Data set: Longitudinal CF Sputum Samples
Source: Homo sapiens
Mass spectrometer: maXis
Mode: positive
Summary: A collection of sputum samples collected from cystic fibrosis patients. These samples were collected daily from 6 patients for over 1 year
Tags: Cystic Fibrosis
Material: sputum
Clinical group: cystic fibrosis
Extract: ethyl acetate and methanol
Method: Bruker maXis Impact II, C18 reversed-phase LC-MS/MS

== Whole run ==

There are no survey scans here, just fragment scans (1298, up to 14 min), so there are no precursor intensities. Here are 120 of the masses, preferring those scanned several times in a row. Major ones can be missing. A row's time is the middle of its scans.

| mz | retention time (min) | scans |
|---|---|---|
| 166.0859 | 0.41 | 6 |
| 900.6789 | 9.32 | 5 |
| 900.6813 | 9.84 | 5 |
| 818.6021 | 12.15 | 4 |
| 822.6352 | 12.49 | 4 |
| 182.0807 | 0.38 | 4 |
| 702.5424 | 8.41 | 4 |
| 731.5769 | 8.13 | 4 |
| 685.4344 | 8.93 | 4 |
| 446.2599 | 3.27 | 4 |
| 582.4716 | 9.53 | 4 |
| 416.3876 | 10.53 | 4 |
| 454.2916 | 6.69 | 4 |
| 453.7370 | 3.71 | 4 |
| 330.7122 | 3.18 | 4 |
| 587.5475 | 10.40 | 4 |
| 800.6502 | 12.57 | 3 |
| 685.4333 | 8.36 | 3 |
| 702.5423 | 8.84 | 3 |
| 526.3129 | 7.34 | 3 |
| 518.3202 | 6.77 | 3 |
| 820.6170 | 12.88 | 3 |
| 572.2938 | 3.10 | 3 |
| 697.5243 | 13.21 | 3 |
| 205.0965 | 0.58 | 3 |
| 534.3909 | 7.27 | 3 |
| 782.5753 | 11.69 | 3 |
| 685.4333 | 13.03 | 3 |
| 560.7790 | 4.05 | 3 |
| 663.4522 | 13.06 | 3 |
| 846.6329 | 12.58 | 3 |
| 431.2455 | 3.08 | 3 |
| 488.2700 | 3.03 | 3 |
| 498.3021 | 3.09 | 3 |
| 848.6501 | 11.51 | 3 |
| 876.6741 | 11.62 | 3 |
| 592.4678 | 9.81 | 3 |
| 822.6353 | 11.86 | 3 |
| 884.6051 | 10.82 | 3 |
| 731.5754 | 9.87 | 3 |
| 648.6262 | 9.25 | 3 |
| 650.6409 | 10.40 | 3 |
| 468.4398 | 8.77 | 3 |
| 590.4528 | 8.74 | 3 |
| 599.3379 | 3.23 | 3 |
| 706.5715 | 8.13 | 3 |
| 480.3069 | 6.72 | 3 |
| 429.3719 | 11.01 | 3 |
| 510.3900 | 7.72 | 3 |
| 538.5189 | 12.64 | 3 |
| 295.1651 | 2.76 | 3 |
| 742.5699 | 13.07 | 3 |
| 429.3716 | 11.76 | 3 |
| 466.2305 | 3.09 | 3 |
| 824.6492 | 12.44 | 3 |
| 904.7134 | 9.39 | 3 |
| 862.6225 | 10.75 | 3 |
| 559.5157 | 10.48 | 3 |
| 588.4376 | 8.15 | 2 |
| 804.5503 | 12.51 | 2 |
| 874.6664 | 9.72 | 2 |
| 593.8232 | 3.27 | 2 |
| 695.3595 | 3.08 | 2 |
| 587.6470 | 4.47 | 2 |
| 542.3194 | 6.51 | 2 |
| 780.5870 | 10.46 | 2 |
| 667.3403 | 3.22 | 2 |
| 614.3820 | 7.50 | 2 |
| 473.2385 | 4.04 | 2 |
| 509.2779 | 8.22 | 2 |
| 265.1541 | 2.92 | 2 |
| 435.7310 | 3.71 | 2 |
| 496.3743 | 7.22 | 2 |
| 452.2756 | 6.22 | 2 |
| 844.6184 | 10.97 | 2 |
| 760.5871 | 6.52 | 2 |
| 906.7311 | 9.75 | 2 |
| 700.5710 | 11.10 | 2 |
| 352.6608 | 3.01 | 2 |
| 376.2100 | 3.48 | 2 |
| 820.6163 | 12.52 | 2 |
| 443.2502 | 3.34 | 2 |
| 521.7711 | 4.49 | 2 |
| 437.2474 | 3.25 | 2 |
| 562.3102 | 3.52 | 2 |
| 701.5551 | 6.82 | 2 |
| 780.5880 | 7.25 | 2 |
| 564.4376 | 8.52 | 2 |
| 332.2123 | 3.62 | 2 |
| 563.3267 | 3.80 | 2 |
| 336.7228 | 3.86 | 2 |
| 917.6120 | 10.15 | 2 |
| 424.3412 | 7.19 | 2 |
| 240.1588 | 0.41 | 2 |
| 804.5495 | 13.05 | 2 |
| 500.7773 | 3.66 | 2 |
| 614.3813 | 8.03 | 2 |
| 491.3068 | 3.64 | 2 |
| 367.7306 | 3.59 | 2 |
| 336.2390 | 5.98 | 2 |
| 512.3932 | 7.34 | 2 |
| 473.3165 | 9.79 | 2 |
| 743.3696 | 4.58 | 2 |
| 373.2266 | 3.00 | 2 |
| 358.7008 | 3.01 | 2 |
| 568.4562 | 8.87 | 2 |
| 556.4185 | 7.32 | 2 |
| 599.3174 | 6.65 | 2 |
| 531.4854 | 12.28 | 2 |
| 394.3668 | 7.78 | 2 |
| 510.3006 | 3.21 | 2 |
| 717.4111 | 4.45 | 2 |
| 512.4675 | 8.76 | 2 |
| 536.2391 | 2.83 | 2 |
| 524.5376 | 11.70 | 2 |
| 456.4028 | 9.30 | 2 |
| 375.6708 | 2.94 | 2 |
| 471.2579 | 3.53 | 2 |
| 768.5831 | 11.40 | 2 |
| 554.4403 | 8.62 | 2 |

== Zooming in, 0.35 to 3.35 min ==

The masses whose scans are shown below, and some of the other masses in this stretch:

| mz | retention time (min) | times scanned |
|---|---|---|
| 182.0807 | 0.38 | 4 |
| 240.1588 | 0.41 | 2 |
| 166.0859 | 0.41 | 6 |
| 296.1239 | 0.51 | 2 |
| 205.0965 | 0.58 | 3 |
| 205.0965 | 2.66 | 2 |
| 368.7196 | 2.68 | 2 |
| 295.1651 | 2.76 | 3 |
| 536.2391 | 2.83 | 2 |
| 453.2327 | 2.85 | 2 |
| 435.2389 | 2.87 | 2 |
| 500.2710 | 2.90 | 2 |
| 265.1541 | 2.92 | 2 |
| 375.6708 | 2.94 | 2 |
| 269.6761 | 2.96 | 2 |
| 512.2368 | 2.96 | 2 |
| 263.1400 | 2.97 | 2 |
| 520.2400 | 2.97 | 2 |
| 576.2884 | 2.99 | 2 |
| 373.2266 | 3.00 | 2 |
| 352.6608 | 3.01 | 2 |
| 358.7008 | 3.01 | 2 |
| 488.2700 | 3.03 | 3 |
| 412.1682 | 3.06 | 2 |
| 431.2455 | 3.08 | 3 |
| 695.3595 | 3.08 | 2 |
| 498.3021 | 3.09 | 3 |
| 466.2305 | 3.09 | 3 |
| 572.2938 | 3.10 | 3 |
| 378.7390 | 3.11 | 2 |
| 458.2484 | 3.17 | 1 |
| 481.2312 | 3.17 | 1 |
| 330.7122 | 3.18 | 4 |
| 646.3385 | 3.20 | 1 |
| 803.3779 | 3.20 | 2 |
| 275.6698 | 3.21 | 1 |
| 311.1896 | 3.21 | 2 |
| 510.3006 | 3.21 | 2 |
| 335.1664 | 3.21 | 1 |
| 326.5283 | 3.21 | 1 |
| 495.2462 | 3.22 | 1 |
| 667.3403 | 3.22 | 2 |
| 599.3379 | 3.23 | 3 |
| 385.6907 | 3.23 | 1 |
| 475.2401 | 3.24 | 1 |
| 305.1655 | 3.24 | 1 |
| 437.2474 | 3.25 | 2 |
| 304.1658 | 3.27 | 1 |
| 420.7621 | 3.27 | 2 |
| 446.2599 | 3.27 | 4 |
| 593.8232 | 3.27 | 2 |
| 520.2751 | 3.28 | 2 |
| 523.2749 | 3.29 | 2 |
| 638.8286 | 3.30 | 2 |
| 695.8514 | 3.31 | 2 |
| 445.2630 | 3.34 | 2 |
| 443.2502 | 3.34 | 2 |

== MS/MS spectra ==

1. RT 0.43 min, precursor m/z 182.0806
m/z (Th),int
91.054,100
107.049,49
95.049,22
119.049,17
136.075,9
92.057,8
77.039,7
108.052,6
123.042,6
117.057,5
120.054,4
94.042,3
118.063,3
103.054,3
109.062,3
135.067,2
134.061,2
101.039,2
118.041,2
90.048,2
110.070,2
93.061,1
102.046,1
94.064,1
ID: Composition C9H12NO3+; not identified further.

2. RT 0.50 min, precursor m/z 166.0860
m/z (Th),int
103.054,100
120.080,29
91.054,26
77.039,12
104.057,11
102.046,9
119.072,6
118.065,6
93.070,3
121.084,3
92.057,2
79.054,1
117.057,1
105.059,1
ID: Level 3: C9H11NO2 | [M+H]+ | Phenylalanine or isomer | NC(Cc1ccccc1)C(=O)O

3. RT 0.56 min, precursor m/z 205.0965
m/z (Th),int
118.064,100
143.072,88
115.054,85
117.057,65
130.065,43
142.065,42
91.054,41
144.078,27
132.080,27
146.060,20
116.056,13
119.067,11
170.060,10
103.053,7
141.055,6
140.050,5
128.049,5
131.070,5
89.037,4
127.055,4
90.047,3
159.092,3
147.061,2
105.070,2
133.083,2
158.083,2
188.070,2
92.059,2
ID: [M+H]+, C11H12N2O2, NC(Cc1c[nH]c2ccccc12)C(=O)O, Tryptophan [level 2]

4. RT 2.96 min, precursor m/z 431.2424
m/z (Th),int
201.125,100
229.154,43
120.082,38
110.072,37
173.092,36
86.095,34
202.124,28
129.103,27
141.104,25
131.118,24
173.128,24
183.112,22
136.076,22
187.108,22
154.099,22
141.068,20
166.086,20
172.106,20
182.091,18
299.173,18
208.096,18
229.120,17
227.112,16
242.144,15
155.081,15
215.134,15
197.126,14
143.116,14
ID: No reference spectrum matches. Formula: undetermined. Low-mass fragments fit 173.128 C8H17N2O2+, 166.086 C9H12NO2+, 155.081 C7H11N2O2+, 136.076 C8H10NO+.

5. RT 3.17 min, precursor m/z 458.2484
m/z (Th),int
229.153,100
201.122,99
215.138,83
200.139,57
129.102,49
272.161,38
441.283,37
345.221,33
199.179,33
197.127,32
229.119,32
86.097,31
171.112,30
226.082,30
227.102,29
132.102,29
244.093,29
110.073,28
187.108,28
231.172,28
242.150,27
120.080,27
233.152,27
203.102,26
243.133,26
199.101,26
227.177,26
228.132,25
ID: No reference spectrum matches. Formula: undetermined. Low-mass fragments fit 171.112 C8H15N2O2+, 132.102 C6H14NO2+, 129.102 C6H13N2O+, 120.080 C8H10N+.

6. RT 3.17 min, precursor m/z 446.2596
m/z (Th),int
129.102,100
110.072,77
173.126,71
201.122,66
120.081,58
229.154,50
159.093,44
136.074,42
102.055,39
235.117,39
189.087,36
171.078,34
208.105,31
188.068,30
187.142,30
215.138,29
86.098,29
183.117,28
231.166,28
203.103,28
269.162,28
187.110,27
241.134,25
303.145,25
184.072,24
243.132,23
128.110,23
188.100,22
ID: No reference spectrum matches. Formula: undetermined. Low-mass fragments fit 129.102 C6H13N2O+, 102.055 C4H8NO2+.

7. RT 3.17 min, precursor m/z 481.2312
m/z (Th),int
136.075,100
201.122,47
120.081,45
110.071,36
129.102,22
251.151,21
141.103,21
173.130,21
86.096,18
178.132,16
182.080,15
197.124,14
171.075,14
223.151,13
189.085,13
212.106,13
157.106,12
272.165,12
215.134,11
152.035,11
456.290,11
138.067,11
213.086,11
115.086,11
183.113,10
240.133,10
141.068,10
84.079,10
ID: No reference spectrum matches. Formula: undetermined. Low-mass fragments fit 171.075 C7H11N2O3+, 136.075 C8H10NO+, 129.102 C6H13N2O+, 110.071 C5H8N3+, 86.096 C5H12N+.

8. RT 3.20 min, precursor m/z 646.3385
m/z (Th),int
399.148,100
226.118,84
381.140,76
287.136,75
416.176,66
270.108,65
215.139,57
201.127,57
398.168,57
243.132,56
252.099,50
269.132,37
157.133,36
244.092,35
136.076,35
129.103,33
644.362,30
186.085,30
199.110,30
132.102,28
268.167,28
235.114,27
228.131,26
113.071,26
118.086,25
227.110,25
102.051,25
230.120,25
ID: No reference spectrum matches. Formula: undetermined. Low-mass fragments fit 157.133 C8H17N2O+, 132.102 C6H14NO2+, 118.086 C5H12NO2+, 113.071 C5H9N2O+.

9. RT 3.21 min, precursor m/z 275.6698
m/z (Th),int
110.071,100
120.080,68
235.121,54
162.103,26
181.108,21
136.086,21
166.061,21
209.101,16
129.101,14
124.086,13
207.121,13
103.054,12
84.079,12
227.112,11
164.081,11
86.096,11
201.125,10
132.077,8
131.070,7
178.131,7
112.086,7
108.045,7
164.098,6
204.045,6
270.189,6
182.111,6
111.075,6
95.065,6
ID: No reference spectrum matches. Formula: undetermined.

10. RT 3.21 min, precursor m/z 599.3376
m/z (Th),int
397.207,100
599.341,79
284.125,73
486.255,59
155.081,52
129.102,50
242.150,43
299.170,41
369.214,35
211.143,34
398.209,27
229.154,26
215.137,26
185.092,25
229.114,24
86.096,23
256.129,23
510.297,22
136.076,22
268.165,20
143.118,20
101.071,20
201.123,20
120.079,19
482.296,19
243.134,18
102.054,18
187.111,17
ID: Peaks explained: 486.255 C21H36N5O8+, 397.207 C18H29N4O6+, 155.081 C7H11N2O2+. Likely formula C27H46N6O9 ([M+H]+, ion C27H47N6O9+).

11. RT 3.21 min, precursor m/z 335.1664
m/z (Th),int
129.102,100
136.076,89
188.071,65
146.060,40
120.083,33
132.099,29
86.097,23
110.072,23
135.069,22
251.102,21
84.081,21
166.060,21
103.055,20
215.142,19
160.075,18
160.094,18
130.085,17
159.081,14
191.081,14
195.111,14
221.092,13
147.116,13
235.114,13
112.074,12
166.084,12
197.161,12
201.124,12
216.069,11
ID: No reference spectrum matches. Formula: undetermined. Low-mass fragments fit 147.116 C11H15+, 129.102 C6H13N2O+, 86.097 C5H12N+, 84.081 C5H10N+.

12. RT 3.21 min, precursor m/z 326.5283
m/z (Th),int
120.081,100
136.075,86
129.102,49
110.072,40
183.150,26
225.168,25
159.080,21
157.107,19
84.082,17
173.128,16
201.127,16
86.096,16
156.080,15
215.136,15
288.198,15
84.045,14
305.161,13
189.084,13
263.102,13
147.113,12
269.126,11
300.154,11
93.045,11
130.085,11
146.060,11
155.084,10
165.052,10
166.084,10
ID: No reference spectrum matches. Formula: undetermined. Low-mass fragments fit 120.081 C8H10N+, 93.045 C5H5N2+, 86.096 C5H12N+.

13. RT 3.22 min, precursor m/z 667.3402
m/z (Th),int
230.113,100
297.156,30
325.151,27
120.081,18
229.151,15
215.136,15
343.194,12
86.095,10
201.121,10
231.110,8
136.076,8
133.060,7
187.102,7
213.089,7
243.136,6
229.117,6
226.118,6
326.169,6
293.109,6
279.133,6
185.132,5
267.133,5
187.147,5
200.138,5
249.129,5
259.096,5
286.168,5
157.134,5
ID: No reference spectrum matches. Formula: undetermined. Low-mass fragments fit 136.076 C8H10NO+, 120.081 C8H10N+.

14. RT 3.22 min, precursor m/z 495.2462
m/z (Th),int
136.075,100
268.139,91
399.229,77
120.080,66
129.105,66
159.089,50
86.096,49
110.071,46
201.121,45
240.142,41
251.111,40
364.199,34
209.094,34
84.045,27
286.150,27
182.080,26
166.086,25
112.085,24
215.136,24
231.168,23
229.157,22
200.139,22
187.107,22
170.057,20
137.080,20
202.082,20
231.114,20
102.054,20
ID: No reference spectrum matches. Formula: undetermined. Low-mass fragments fit 120.080 C8H10N+, 110.071 C5H8N3+, 86.096 C5H12N+.

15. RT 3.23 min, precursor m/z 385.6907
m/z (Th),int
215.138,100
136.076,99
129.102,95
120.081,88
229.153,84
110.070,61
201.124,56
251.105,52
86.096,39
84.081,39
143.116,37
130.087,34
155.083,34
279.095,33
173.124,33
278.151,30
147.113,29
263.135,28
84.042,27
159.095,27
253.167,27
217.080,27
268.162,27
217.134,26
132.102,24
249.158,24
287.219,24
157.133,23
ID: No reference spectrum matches. Formula: undetermined. Low-mass fragments fit 157.133 C8H17N2O+, 129.102 C6H13N2O+, 120.081 C8H10N+, 86.096 C5H12N+, 84.081 C5H10N+.

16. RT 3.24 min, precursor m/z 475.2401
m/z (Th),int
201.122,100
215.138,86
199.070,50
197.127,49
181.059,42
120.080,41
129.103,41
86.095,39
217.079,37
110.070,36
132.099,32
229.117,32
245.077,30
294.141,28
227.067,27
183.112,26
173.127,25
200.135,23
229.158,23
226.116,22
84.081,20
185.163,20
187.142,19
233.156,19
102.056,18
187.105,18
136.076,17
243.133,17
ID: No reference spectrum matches. Formula: undetermined. Low-mass fragments fit 136.076 C8H10NO+, 120.080 C8H10N+, 84.081 C5H10N+.

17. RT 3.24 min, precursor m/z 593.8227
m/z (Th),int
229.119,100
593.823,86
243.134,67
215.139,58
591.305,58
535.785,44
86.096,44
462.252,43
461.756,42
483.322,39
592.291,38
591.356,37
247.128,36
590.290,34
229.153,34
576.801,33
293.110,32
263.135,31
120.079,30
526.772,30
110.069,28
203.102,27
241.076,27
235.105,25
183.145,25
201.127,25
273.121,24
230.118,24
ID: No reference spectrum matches. Formula: undetermined. Low-mass fragments fit 86.096 C5H12N+.

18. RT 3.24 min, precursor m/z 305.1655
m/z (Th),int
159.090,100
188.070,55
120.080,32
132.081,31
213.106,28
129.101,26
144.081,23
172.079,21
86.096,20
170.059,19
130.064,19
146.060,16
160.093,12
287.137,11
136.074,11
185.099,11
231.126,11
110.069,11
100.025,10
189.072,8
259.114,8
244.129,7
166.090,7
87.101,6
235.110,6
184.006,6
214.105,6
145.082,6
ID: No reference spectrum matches. Formula: undetermined. Low-mass fragments fit 132.081 C9H10N+, 120.080 C8H10N+, 86.096 C5H12N+.

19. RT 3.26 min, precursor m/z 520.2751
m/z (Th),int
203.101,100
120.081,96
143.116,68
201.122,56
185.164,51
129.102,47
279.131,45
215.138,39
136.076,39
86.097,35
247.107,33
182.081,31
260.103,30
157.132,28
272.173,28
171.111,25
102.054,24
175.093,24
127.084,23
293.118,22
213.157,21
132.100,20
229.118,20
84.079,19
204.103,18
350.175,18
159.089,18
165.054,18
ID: Ion formula probably C25H38N5O7+.

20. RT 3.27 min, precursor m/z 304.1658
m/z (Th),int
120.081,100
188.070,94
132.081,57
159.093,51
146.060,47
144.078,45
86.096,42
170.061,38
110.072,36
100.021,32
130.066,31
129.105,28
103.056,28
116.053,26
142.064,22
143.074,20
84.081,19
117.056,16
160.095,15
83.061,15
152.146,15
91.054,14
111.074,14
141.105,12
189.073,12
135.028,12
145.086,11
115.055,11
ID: Ion formula probably C16H22N3O3+. A better scan would help confirm this.
Possible structures (probability): tryptophylvaline, CC(C)C(NC(=O)C(N)Cc1c[nH]c2ccccc12)C(=O)O as [M+H]+ (0.08); Val-trp, CC(C)C(N)C(=O)NC(Cc1c[nH]c2ccccc12)C(=O)O as [M+H]+ (0.05); 2-(2-aminopentanoylamino)-3-(1H-indol-3-yl)propanoic acid, CCCC(N)C(=O)NC(Cc1c[nH]c2ccccc12)C(=O)O as [M+H]+ (0.05); CC(=O)C=C(C)NC(Cc1c[nH]c2ccccc12)C(=O)O as [M+NH4]+ (0.03); other (0.79)

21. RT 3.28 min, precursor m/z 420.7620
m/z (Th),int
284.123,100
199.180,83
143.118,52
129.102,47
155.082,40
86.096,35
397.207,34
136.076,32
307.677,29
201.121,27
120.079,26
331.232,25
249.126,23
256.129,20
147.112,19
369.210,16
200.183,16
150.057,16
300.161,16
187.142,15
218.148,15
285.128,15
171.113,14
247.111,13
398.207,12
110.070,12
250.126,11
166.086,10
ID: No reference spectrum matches. Formula: undetermined. Low-mass fragments fit 147.112 C6H15N2O2+, 143.118 C7H15N2O+, 136.076 C8H10NO+, 129.102 C6H13N2O+, 86.096 C5H12N+.

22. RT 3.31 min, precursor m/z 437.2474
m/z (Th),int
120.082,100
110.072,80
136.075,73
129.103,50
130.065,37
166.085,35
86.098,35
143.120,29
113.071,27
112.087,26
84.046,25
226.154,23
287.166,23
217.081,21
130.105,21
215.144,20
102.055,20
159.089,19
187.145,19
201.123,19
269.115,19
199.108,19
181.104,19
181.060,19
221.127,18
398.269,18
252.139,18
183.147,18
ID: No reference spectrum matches. Formula: undetermined. Low-mass fragments fit 136.075 C8H10NO+, 130.065 C9H8N+, 113.071 C5H9N2O+, 112.087 C5H10N3+, 102.055 C4H8NO2+.

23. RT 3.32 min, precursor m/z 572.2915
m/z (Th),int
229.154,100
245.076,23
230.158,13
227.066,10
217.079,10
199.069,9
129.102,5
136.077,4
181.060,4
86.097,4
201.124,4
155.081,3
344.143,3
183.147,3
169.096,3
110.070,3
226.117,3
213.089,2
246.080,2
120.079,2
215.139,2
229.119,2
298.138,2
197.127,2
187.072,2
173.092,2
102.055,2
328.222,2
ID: Likely formula C25H41N5O10 ([M+H]+, ion C25H42N5O10+).

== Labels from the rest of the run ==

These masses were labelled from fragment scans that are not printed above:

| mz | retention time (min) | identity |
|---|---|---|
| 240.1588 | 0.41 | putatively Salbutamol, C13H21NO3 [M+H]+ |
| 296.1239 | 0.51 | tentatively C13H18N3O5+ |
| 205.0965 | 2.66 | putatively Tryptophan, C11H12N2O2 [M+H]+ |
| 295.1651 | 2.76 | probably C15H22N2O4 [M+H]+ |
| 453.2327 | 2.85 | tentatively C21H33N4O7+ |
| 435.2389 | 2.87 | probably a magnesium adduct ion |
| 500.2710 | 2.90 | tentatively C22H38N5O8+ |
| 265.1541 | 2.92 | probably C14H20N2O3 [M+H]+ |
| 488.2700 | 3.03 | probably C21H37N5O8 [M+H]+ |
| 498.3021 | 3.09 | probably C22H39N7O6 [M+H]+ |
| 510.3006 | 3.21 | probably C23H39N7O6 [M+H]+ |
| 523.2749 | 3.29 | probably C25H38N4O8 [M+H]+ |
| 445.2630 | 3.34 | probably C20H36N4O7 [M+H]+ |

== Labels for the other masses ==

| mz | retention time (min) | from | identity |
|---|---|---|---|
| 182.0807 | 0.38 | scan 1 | C9H12NO3+ |
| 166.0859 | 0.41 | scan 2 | tentatively Phenylalanine or an isomer, C9H11NO2 [M+H]+ |
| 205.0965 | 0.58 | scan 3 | putatively Tryptophan, C11H12N2O2 [M+H]+ |
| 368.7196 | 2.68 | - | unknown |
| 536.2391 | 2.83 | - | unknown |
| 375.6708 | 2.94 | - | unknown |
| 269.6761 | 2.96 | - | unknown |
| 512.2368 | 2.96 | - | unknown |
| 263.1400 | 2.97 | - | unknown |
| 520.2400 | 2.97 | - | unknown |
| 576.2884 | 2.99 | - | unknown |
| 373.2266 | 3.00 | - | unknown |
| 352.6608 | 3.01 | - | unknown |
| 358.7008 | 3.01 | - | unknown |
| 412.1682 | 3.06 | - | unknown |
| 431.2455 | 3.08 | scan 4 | unknown |
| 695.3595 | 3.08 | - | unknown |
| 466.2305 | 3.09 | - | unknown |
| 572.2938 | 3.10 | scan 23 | probably C25H41N5O10 [M+H]+ |
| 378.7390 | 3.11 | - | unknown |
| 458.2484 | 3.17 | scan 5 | unknown |
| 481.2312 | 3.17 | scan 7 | unknown |
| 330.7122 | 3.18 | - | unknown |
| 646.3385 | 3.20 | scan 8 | unknown |
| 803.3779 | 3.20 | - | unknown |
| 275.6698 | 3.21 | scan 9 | unknown |
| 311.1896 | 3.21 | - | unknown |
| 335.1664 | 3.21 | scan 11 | unknown |
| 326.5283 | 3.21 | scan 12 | unknown |
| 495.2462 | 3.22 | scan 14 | unknown |
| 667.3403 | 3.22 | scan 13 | unknown |
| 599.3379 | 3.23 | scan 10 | probably C27H46N6O9 [M+H]+ |
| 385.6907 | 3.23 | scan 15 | unknown |
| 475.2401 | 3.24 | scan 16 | unknown |
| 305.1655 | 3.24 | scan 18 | unknown |
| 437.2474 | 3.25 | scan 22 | unknown |
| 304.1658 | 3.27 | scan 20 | tentatively C16H22N3O3+ |
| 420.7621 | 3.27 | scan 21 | unknown |
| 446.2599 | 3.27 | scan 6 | unknown |
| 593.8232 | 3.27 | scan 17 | unknown |
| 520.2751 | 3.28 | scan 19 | tentatively C25H38N5O7+ |
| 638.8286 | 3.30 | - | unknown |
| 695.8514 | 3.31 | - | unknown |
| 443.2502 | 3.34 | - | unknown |